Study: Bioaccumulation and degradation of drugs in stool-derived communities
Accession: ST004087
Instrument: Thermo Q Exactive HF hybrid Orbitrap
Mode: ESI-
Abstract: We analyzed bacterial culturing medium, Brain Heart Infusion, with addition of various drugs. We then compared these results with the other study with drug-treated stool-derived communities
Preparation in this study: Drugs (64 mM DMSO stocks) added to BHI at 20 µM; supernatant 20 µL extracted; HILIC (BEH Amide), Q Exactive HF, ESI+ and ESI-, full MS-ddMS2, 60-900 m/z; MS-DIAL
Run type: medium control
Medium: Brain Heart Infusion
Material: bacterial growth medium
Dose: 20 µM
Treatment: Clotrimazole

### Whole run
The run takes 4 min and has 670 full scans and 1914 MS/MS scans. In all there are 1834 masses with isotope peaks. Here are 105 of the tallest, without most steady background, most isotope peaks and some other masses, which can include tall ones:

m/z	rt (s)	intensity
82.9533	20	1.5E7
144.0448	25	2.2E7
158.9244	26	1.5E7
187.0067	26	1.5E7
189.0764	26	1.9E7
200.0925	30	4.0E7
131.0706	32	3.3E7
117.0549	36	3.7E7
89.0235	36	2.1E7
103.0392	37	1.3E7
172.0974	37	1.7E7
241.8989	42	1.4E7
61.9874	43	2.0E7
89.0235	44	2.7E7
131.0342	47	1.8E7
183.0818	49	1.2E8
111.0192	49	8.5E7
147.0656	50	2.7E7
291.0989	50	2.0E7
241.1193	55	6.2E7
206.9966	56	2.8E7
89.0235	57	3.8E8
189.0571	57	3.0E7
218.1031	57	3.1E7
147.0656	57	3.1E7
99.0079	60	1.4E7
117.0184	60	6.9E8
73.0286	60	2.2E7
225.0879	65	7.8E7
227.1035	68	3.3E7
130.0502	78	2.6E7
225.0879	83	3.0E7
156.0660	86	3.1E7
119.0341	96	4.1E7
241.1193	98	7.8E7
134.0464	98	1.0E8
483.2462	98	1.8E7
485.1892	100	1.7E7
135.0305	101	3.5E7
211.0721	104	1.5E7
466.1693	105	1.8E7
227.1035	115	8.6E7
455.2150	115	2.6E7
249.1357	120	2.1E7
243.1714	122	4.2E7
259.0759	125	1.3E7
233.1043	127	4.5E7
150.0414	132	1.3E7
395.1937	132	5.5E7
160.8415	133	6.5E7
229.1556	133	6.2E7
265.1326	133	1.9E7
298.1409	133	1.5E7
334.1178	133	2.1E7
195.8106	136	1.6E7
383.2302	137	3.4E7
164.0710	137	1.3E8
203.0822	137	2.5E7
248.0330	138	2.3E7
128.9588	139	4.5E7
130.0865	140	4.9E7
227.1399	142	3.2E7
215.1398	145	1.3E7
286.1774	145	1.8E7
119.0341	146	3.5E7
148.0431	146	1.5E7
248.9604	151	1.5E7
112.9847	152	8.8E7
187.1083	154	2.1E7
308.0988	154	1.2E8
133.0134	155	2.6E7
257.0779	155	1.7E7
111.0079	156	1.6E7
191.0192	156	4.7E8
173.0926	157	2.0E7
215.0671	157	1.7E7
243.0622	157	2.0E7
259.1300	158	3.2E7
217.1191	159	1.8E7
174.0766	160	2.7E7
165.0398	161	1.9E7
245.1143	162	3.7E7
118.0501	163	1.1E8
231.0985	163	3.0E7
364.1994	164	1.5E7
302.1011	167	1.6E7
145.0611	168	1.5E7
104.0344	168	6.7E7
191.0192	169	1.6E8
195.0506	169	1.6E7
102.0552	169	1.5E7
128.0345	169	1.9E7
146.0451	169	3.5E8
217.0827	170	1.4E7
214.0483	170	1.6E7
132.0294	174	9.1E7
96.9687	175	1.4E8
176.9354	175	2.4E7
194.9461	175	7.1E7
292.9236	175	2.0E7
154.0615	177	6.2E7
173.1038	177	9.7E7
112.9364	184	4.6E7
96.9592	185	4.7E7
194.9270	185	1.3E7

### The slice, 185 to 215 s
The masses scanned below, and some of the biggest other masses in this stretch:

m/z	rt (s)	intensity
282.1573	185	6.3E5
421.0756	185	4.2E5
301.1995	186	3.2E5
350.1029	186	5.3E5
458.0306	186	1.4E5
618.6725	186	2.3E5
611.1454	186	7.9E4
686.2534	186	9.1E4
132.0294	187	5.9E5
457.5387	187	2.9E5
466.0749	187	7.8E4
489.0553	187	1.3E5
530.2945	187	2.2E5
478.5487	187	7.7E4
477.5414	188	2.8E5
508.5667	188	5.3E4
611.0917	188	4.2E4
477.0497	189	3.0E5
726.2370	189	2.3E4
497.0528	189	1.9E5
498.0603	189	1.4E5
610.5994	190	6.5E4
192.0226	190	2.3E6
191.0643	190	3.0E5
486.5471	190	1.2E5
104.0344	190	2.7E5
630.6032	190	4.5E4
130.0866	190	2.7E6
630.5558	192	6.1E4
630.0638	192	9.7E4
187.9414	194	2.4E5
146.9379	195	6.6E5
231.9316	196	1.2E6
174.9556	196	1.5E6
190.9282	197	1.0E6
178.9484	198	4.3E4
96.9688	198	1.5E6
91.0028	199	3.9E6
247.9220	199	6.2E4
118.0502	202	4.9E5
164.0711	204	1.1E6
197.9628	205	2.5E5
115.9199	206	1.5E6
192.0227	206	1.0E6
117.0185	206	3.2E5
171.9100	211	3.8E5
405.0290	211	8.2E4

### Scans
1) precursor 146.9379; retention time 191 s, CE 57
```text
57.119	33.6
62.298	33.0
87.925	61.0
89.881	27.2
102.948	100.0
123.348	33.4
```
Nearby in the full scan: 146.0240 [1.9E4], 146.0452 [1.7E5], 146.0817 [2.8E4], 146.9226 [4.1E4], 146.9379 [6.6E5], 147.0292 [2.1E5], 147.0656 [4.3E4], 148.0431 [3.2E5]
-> Reads as iron adduct ion (FeC2H3O4-). A better scan would help confirm this. Estimated probability 0.94.

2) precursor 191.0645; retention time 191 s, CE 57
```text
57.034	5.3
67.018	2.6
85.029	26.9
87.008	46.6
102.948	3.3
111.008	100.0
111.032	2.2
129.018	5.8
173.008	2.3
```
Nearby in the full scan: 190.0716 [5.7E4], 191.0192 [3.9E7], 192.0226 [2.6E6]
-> Fragments with one fitting formula: 87.008 C3H3O3-, 57.034 C3H5O-. No formula scored well. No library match. The spectrum may be mixed.

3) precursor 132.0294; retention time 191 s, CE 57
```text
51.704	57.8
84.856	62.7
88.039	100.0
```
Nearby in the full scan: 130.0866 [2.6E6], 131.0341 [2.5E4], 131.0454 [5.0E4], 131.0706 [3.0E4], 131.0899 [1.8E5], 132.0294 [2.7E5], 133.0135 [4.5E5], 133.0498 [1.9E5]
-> Ion formula C4H6NO4-; adduct and structure open. A better scan would help confirm this. Some main peaks are unassigned, so the spectrum may be mixed.

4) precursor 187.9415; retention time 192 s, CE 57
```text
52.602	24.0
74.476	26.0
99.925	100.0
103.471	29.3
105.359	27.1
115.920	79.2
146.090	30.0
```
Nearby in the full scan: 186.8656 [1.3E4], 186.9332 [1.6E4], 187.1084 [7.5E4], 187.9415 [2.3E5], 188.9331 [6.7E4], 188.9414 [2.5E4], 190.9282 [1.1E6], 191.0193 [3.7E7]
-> Reads as inorganic or metal-containing ion. A better scan would help confirm this. Estimated probability 0.78.

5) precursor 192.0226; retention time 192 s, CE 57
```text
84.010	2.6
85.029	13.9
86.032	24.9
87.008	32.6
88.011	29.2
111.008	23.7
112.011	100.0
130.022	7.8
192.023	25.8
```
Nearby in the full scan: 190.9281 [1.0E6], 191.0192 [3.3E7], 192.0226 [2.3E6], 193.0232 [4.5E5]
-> Ion formula C6H7O7-; adduct and structure open. What was isolated is the M+1 isotope of that ion.

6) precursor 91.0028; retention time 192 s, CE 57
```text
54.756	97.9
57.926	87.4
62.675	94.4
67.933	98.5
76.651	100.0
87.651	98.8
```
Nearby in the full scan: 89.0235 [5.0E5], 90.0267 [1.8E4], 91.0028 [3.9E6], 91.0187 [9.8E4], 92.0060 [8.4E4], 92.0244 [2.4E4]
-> Best ion formula, uncertain: C2H3O4-. May be an in-source fragment. Some main peaks are unassigned, so the spectrum may be mixed.

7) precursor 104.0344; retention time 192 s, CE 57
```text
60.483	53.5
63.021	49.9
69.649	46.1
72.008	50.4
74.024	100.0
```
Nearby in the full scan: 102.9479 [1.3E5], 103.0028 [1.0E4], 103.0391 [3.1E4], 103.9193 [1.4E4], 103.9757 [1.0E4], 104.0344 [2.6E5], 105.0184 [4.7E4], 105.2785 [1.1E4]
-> C3H6NO3-; most likely C3H7NO3 as [M-H]-. No structure assigned. Estimated probability 0.83.
Peaks: m/z 74.024 C2H4NO2- loss of CH2O; m/z 72.008 C2H2NO2- loss of CH4O
Chance of each structure for C3H7NO3 [M-H]-: SERINE, NC(CO)C(=O)O, p=0.16; 2,3-dihydroxypropanamide, NC(=O)C(O)CO, p=0.03; none of these, p=0.81

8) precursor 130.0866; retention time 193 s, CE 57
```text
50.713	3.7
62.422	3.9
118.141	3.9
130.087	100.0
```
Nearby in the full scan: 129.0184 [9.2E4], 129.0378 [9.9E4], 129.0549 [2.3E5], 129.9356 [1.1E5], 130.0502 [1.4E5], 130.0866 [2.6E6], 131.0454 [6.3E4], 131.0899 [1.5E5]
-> Best ion formula, uncertain: C6H12NO2-. A better scan would help confirm this.

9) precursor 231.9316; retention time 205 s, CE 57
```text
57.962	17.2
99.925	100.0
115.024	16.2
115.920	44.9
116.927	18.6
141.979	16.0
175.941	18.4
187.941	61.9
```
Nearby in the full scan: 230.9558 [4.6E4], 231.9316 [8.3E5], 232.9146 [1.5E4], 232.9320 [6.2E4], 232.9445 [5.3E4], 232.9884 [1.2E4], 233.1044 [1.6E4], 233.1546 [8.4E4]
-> Reads as inorganic or metal-containing ion. Estimated probability 0.80.

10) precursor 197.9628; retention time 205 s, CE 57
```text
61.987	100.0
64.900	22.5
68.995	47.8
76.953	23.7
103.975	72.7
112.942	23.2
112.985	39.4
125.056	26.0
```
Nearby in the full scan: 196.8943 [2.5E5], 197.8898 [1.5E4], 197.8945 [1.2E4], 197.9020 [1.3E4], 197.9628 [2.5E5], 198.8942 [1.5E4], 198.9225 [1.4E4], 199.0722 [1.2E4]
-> Reads as salt cluster ion (C2NO5F3Na-). Estimated probability 0.97.

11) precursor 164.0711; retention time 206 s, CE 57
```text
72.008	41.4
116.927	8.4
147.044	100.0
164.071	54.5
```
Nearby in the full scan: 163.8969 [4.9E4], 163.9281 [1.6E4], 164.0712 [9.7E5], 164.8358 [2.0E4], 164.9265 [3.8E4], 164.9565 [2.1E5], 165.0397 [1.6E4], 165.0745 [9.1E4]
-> [M-H]- of C9H11NO2, probably Phenylalanine, NC(Cc1ccccc1)C(=O)O. Estimated probability 0.75. Class: Carboxylic acids and derivatives.
Peaks: m/z 164.071 precursor; m/z 147.044 C9H7O2- loss of NH3; m/z 72.008 C2H2NO2- loss of C7H8
Chance of each structure for C9H11NO2 [M-H]-: Phenylalanine, NC(Cc1ccccc1)C(=O)O, p=0.75; none of these, p=0.25

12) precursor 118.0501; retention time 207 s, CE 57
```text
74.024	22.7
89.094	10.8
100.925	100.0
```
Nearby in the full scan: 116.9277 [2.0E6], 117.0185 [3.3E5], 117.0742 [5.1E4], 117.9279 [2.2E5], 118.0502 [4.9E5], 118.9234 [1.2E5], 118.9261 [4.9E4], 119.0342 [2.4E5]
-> Best ion formula, uncertain: C4H8NO3-.

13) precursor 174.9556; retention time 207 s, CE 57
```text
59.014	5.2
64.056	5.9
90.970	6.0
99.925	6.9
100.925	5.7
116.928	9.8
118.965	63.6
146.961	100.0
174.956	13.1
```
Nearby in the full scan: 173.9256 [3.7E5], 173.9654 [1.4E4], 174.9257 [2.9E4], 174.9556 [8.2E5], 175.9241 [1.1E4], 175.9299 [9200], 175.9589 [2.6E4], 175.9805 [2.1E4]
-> Reads as calcium adduct ion (CaC3H3O6-). Estimated probability 0.89.

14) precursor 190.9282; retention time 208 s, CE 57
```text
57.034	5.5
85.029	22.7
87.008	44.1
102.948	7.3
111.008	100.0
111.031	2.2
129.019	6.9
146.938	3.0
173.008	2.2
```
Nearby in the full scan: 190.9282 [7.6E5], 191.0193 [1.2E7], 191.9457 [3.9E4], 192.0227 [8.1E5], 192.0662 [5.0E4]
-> Reads as inorganic or metal-containing ion. A better scan would help confirm this. Estimated probability 0.78. The spectrum may be mixed.

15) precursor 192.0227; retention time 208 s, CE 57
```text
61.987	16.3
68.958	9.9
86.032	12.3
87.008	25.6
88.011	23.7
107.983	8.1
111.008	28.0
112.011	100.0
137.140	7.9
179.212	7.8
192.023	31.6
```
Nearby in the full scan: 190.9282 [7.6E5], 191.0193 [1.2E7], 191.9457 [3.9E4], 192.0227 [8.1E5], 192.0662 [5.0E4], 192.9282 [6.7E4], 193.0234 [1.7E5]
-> Best ion formula, uncertain: C6H7O7-. What was isolated is the M+1 isotope of that ion.

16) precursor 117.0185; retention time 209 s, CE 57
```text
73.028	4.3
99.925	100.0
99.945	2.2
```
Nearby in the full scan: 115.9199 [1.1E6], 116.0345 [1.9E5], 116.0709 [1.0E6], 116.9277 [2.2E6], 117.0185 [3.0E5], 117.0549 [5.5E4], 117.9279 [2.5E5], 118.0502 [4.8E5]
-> Ion formula C4H5O4-; adduct and structure open. The spectrum may be mixed.

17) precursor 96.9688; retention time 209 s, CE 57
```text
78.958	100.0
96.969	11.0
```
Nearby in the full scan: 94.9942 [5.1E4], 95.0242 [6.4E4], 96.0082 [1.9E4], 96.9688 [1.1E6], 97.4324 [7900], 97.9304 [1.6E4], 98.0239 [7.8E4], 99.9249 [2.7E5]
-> Best ion formula, uncertain: CH2ClO3-. A better scan would help confirm this. Estimated probability 0.79.
Peaks: m/z 96.969 precursor; m/z 78.958 CClO2- loss of H2O

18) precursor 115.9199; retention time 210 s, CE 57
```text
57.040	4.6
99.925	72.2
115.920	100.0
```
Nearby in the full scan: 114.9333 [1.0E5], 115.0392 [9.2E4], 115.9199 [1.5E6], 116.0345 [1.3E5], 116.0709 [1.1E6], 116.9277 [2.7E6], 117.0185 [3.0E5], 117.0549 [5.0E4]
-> Reads as inorganic or metal-containing ion. A better scan would help confirm this. Estimated probability 0.78.

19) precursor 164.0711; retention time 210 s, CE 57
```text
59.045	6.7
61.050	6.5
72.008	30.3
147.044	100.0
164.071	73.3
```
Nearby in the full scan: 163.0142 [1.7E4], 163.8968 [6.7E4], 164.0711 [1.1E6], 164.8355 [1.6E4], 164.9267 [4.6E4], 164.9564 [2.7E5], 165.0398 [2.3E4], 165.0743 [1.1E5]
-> [M-H]- of C9H11NO2, probably Phenylalanine, NC(Cc1ccccc1)C(=O)O. Estimated probability 0.86. Class: Carboxylic acids and derivatives.
Peaks: m/z 164.071 precursor; m/z 147.044 C9H7O2- loss of NH3; m/z 72.008 C2H2NO2- loss of C7H8
Chance of each structure for C9H11NO2 [M-H]-: Phenylalanine, NC(Cc1ccccc1)C(=O)O, p=0.86; none of these, p=0.14

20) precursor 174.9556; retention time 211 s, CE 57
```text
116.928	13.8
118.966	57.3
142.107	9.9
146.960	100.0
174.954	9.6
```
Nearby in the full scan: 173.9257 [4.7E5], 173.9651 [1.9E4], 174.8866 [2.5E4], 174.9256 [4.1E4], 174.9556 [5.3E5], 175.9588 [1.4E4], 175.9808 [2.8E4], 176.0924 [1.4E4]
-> Reads as calcium adduct ion (CaC3H3O6-). A better scan would help confirm this. Estimated probability 0.87.

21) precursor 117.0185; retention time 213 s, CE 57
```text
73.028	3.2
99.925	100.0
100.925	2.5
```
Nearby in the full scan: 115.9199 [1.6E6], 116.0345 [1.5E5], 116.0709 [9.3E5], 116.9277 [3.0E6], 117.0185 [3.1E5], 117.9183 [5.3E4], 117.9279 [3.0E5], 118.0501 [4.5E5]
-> Ion formula C4H5O4-; adduct and structure open. The spectrum may be mixed.

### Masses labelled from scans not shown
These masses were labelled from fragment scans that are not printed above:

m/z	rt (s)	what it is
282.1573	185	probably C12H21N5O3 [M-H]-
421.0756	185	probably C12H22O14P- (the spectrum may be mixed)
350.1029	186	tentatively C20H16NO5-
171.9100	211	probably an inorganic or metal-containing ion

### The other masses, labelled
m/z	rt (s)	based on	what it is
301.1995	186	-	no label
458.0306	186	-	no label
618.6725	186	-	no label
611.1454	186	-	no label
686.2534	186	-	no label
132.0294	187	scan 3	probably C4H6NO4- (the spectrum may be mixed)
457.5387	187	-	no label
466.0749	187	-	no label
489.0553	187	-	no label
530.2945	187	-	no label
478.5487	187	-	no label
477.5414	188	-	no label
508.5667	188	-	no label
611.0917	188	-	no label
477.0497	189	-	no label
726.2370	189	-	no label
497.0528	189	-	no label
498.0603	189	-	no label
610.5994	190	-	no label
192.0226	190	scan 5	perhaps an isotope peak of C6H7O7-
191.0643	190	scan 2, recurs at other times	no label (perhaps background, or a peak's tail)
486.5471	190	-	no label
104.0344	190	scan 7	probably C3H7NO3 [M-H]-
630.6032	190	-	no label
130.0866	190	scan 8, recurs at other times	tentatively C6H12NO2- (perhaps background, or a peak's tail)
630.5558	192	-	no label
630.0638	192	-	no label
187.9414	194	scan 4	probably an inorganic or metal-containing ion
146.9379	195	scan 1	probably an iron adduct ion
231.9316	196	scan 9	probably an inorganic or metal-containing ion
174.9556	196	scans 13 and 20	probably a calcium adduct ion
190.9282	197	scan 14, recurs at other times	probably an inorganic or metal-containing ion (perhaps background, or a peak's tail)
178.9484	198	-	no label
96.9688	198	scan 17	tentatively CH2ClO3-
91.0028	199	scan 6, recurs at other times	tentatively C2H3O4- (the spectrum may be mixed) (perhaps background, or a peak's tail)
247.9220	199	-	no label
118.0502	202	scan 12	tentatively C4H8NO3-
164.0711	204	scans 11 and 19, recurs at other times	likely Phenylalanine, C9H11NO2 [M-H]- (perhaps background, or a peak's tail)
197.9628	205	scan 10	probably a salt cluster ion
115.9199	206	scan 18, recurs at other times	probably an inorganic or metal-containing ion (perhaps background, or a peak's tail)
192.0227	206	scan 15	perhaps an isotope peak of C6H7O7-
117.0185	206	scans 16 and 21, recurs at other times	probably C4H5O4- (the spectrum may be mixed) (perhaps background, or a peak's tail)
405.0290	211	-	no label